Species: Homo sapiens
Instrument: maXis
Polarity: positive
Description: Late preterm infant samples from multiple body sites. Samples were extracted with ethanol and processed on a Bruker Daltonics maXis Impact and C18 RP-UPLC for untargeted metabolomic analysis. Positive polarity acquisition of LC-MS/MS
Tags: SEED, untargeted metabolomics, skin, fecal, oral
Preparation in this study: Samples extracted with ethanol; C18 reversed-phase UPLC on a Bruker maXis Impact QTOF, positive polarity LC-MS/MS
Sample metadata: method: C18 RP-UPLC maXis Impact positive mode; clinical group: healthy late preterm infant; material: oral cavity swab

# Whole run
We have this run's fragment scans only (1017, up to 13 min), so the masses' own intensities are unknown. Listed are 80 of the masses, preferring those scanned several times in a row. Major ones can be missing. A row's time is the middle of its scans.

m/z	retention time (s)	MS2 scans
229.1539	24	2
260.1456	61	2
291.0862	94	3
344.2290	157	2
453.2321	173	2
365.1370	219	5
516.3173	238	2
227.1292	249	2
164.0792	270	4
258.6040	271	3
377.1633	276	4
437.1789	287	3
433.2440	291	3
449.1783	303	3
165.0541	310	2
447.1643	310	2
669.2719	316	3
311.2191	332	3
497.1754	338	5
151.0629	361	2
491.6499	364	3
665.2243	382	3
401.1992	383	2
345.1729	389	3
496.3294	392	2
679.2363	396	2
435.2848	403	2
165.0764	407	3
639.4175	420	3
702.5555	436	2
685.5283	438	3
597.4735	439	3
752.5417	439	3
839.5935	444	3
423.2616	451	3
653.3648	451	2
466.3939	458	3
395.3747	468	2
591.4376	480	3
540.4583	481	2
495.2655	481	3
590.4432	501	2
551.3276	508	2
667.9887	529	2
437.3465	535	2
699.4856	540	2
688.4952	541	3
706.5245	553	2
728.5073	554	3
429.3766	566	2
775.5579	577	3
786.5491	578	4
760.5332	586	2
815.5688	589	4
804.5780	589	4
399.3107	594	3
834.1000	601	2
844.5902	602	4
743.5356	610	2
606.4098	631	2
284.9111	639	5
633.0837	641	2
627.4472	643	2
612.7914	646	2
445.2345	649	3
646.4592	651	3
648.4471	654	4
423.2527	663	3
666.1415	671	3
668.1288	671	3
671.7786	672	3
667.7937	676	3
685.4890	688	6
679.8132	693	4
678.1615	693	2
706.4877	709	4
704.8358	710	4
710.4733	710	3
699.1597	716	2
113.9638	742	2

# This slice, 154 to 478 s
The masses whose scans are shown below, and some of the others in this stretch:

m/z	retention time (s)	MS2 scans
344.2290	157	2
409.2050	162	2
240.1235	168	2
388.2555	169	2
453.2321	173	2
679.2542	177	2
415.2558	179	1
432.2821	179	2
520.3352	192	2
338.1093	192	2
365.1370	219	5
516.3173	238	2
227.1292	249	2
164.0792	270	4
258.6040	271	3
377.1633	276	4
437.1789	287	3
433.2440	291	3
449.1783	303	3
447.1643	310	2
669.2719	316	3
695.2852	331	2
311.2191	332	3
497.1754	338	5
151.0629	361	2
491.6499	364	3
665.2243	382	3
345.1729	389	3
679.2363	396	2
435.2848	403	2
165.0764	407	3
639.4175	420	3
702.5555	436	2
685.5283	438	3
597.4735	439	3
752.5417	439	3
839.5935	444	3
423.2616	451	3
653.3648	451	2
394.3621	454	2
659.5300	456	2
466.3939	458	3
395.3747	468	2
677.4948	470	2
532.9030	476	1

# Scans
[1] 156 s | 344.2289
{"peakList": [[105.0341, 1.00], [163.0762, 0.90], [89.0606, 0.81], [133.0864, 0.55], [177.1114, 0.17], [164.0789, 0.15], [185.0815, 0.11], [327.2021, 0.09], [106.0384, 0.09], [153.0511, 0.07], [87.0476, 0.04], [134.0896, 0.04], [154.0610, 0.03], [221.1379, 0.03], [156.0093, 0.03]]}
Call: Likely heptaethylene glycol, OCCOCCOCCOCCOCCOCCOCCO (C14H30O8, [M+NH4]+). Confidence 0.89. Class: Organooxygen compounds.
Candidates for C14H30O8 [M+NH4]+, with the chance of each:
heptaethylene glycol, OCCOCCOCCOCCOCCOCCOCCO, p=89%
something else, p=11%
Assigned peaks:
89.0606: C4H9O2+ from *CCOCCO
105.0341: C7H5O+
133.0864: C6H13O3+ from *CCOCCOCCO
163.0762: C10H11O2+
177.1114: C8H17O4+ from *CCOCCOCCOCCO
185.0815: C9H13O4+
327.2021: C14H31O8+ (NH3 lost)

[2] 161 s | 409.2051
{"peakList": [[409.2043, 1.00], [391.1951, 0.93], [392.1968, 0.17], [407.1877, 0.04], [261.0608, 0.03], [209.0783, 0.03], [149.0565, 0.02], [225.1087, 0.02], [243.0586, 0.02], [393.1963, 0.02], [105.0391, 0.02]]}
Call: Neutral losses: H2O to 391.1951. Tentative formulas, best first: C23H26FN4O2+, score 0.68. Top candidate: [M+H]+ of C23H25FN4O2. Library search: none.

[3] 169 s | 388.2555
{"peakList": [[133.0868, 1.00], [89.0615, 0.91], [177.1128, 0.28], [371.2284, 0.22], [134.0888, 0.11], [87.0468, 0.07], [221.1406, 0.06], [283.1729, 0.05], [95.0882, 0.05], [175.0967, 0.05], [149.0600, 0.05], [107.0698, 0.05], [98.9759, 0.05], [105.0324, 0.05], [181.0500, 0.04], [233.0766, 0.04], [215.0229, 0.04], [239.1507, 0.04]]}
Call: Likely Octaethylene glycol, OCCOCCOCCOCCOCCOCCOCCOCCO (C16H34O9, [M+NH4]+). Confidence 0.88. Class: Organooxygen compounds.
Candidates for C16H34O9 [M+NH4]+, with the chance of each:
Octaethylene glycol, OCCOCCOCCOCCOCCOCCOCCOCCO, p=88%
something else, p=12%
Assigned peaks:
89.0615: C4H9O2+ from *CCOCCO
105.0324: C7H5O+
107.0698: C4H11O3+ from *OCCOCCO
133.0868: C6H13O3+ from *CCOCCOCCO
149.0600: C9H9O2+
175.0967: C8H15O4+
177.1128: C8H17O4+ from *CCOCCOCCOCCO
181.0500: C9H9O4+
239.1507: C10H23O6+ from *OCCOCCOCCOCCOCCO
283.1729: C12H27O7+ from *OCCOCCOCCOCCOCCOCCO
371.2284: C16H35O9+ (NH3 lost)

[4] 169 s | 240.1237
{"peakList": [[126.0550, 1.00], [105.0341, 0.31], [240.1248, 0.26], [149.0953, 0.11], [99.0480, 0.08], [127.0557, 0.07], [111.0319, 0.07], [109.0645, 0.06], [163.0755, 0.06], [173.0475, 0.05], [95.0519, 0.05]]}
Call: Ion C12H18NO4+, likely [M+H]+ of C12H17NO4; structure open. Confidence 0.74.
Assigned peaks:
105.0341: C7H5O+
109.0645: C7H9O+
126.0550: C6H8NO2+
149.0953: C10H13O+ (C2H5NO3 lost)
163.0755: C10H11O2+ (C2H7NO2 lost)
240.1248: C12H18NO4+ (precursor)

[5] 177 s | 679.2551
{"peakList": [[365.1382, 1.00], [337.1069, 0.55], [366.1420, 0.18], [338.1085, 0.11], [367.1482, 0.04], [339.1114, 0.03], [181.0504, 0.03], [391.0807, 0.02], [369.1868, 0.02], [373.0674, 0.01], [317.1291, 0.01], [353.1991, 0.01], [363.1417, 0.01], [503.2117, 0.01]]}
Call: Tentative formulas, best first: C40H39O10+, score 0.21. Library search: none.

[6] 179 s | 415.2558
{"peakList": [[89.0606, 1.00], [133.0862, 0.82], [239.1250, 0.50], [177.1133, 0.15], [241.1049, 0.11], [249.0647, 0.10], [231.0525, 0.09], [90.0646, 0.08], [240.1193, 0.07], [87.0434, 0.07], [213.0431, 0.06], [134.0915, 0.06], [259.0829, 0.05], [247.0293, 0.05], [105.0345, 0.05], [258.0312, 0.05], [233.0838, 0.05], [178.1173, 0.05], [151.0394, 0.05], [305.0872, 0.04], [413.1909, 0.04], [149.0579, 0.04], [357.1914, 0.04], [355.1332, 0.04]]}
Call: Likely Nonaethylene glycol, OCCOCCOCCOCCOCCOCCOCCOCCOCCO (C18H38O10, [M+H]+). Confidence 0.75. Class: Organooxygen compounds.
Candidates for C18H38O10 [M+H]+, with the chance of each:
Nonaethylene glycol, OCCOCCOCCOCCOCCOCCOCCOCCOCCO, p=75%
something else, p=25%
Assigned peaks:
87.0434: C4H7O2+
89.0606: C4H9O2+ from *CCOCCO
105.0345: C7H5O+
133.0862: C6H13O3+ from *CCOCCOCCO
151.0394: C8H7O3+
177.1133: C8H17O4+ from *CCOCCOCCOCCO

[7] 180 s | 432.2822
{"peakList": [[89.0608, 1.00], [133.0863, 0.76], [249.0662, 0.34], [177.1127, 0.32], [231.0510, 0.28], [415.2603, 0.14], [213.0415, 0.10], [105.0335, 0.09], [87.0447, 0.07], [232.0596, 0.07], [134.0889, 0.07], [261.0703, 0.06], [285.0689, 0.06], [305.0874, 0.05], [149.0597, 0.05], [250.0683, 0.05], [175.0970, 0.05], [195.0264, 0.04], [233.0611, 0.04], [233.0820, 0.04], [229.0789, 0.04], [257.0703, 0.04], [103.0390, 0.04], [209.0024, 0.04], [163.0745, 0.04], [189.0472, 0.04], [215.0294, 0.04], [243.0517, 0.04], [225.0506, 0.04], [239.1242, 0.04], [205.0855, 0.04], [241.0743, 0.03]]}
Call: Elutes with scan 6, and together they fit one molecule, C18H38O10, as [M+H]+ there and [M+NH4]+ here. Likely Nonaethylene glycol, OCCOCCOCCOCCOCCOCCOCCOCCOCCO (C18H38O10, [M+NH4]+). Confidence 0.86. Class: Organooxygen compounds.
Candidates for C18H38O10 [M+NH4]+, with the chance of each:
Nonaethylene glycol, OCCOCCOCCOCCOCCOCCOCCOCCOCCO, p=86%
something else, p=14%
Assigned peaks:
87.0447: C4H7O2+
89.0608: C4H9O2+ from *CCOCCO
103.0390: C4H7O3+
105.0335: C7H5O+
133.0863: C6H13O3+ from *CCOCCOCCO
149.0597: C9H9O2+
175.0970: C8H15O4+
177.1127: C8H17O4+ from *CCOCCOCCOCCO

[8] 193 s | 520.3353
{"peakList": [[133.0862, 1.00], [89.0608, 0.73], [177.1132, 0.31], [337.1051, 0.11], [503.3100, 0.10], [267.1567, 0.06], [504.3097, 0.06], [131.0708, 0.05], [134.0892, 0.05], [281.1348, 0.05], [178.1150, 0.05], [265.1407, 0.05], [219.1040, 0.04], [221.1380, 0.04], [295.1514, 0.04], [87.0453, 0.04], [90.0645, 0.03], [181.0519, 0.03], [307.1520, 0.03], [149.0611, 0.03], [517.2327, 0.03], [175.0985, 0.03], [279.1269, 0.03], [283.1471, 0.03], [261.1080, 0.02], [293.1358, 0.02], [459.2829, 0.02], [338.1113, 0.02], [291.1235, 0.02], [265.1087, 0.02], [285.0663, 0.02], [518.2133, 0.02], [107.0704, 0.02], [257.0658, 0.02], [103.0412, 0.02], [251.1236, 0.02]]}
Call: Likely undecaethylene glycol, OCCOCCOCCOCCOCCOCCOCCOCCOCCOCCOCCO (C22H46O12, [M+NH4]+). Confidence 0.82. Class: Organooxygen compounds.
Candidates for C22H46O12 [M+NH4]+, with the chance of each:
undecaethylene glycol, OCCOCCOCCOCCOCCOCCOCCOCCOCCOCCOCCO, p=82%
something else, p=18%
Assigned peaks:
89.0608: C4H9O2+ from *CCOCCO
131.0708: C6H11O3+
133.0862: C6H13O3+ from *CCOCCOCCO
177.1132: C8H17O4+ from *CCOCCOCCOCCO
221.1380: C10H21O5+ from *CCOCCOCCOCCOCCO
265.1407: C15H21O4+
267.1567: C15H23O4+
503.3100: C22H47O12+ (NH3 lost)

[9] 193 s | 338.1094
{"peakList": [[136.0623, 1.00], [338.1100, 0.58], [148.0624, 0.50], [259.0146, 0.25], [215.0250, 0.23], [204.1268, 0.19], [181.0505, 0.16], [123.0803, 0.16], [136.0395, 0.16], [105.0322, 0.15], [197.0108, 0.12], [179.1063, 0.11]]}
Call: Tentative composition C18H18NaO5+. The selected precursor is its M+1 isotope peak.

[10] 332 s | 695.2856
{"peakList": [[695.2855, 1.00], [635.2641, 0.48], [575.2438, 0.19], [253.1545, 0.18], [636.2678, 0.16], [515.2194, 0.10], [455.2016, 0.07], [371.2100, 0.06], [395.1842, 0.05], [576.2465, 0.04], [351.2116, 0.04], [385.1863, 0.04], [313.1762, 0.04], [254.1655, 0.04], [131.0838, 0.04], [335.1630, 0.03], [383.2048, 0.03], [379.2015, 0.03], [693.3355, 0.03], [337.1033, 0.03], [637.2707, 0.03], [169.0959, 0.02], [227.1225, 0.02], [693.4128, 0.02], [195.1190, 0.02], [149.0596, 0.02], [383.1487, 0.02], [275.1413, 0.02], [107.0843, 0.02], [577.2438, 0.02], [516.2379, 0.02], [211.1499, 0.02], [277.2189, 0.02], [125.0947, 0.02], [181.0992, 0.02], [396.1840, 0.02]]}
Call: Tentative composition C32H48NaO15+. Confidence 0.58.
Assigned peaks:
149.0596: C9H9O2+
195.1190: C15H15+
253.1545: C16H22NaO+
313.1762: C18H26NaO3+
371.2100: C19H31O7+
395.1842: C22H28NaO5+
455.2016: C24H32NaO7+
635.2641: C30H44NaO13+ (C2H4O2 lost)
695.2855: C32H48NaO15+ (precursor)

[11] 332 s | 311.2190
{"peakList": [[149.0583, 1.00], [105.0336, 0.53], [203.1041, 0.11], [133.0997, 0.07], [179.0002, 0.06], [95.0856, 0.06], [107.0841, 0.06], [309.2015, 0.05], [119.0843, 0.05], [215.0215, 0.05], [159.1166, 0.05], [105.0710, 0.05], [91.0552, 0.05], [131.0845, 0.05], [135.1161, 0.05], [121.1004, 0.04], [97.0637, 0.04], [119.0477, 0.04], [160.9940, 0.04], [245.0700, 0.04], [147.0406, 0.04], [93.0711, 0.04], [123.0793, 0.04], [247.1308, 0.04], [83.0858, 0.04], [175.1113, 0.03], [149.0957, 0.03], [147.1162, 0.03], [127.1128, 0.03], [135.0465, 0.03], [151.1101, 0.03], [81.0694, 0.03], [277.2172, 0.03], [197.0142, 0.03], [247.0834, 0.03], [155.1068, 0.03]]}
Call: Tentative composition C18H31O4+. This scan alone may not settle the call. Confidence 0.90.
Assigned peaks:
91.0552: C7H7+
95.0856: C7H11+
97.0637: C6H9O+
105.0336: C7H5O+
105.0710: C8H9+
107.0841: C8H11+
119.0477: C8H7O+
119.0843: C9H11+
121.1004: C9H13+
131.0845: C10H11+
133.0997: C10H13+
135.1161: C10H15+
149.0583: C9H9O2+
159.1166: C12H15+

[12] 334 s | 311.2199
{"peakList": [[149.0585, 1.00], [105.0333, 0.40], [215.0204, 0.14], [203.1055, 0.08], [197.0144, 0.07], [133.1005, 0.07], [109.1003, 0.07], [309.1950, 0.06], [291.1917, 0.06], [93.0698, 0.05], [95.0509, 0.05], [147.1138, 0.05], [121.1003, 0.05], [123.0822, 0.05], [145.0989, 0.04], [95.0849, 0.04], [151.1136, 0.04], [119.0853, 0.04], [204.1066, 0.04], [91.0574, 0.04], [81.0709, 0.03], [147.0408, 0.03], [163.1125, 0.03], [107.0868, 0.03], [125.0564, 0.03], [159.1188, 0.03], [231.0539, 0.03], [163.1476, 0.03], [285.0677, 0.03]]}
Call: Tentative composition C18H31O4+. Confidence 0.82.
Assigned peaks:
93.0698: C7H9+
95.0509: C6H7O+
95.0849: C7H11+
105.0333: C7H5O+
109.1003: C8H13+
119.0853: C9H11+
121.1003: C9H13+
123.0822: C8H11O+
133.1005: C10H13+
149.0585: C9H9O2+
151.1136: C10H15O+

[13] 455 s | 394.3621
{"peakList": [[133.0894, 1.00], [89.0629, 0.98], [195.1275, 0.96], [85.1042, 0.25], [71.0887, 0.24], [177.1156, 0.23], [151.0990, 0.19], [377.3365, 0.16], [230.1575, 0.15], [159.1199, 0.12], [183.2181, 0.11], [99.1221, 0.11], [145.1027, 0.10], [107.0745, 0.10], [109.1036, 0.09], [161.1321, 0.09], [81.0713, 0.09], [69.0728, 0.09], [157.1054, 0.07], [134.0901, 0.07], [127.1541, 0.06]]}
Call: Neutral losses: NH3 to 377.3365. Low-mass fragments fit 81.0713 C6H9+. No formula scored well. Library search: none.

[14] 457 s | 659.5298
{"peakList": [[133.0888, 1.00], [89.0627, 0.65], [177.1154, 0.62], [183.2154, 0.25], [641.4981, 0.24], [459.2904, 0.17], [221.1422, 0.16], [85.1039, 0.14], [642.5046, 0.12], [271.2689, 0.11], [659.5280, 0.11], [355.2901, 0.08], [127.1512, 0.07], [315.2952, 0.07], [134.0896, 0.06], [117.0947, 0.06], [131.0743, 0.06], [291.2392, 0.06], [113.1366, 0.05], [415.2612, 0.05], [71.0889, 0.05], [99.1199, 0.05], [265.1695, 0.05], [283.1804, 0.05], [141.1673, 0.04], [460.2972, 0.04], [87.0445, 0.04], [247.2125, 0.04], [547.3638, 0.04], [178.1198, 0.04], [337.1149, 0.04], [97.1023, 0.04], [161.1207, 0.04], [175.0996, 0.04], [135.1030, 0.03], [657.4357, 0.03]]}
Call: Tentative composition C39H72NaO6+. This spectrum alone may not be enough to confirm it. Some main peaks are unassigned, so the spectrum may be mixed.

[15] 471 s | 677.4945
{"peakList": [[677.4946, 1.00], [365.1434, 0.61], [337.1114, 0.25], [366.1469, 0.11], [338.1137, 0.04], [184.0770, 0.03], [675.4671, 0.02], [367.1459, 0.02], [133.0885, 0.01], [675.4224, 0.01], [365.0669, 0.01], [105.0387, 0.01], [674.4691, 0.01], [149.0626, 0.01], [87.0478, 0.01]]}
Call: Tentative composition C38H70NaO8+. Another ion of the same compound would help confirm this.

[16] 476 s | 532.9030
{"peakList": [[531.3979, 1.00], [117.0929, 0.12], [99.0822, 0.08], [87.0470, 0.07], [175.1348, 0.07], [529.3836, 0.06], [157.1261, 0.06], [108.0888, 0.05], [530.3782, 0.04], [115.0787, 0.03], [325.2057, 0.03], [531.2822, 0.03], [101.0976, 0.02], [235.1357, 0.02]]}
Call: Low-mass fragments fit 117.0929 C6H13O2+, 99.0822 C6H11O+. No formula scored well. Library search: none.

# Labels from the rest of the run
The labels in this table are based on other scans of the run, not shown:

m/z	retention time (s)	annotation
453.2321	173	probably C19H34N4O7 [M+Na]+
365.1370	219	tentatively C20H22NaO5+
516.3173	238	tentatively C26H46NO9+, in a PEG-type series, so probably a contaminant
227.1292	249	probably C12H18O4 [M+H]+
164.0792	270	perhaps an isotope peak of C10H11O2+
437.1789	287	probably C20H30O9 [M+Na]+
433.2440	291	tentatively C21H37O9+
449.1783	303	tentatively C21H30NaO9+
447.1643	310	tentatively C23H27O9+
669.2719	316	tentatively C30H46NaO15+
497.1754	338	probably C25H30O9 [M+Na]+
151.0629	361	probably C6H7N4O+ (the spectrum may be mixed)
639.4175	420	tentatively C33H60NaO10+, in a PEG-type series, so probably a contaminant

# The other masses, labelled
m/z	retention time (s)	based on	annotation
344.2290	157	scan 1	likely heptaethylene glycol, C14H30O8 [M+NH4]+, usually a lab contaminant
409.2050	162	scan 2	unlabelled
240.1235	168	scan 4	probably C12H17NO4 [M+H]+
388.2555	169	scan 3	likely Octaethylene glycol, C16H34O9 [M+NH4]+, usually a lab contaminant
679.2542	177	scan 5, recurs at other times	unlabelled (perhaps background, or a peak's tail)
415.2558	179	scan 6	likely Nonaethylene glycol, C18H38O10 [M+H]+, usually a lab contaminant
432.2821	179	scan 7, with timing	probably [M+NH4]+ of the molecule that gives 415.2558 (likely Nonaethylene glycol), usually a lab contaminant
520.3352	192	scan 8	likely undecaethylene glycol, C22H46O12 [M+NH4]+, usually a lab contaminant
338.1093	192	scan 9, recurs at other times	perhaps an isotope peak of C18H18NaO5+ (perhaps background, or a peak's tail)
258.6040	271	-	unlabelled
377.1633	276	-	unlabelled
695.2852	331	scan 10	tentatively C32H48NaO15+
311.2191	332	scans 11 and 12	tentatively C18H31O4+
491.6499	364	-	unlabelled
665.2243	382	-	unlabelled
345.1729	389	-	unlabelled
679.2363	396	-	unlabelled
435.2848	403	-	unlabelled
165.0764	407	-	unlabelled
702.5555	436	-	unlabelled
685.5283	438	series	probably an ethoxylated polymer, in a series with steps of C2H4O
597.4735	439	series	probably an ethoxylated polymer, in a series with steps of C2H4O
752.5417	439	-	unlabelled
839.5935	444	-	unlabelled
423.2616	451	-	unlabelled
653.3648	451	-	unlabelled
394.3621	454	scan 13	unlabelled
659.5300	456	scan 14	tentatively C39H72NaO6+ (the spectrum may be mixed)
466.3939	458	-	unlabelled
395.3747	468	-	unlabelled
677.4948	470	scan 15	tentatively C38H70NaO8+
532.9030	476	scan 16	unlabelled

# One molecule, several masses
- At 179 s, 2 masses probably come from one molecule, likely Nonaethylene glycol (C18H38O10), usually a lab contaminant: 415.2558 [M+H]+ and 432.2821 [M+NH4]+.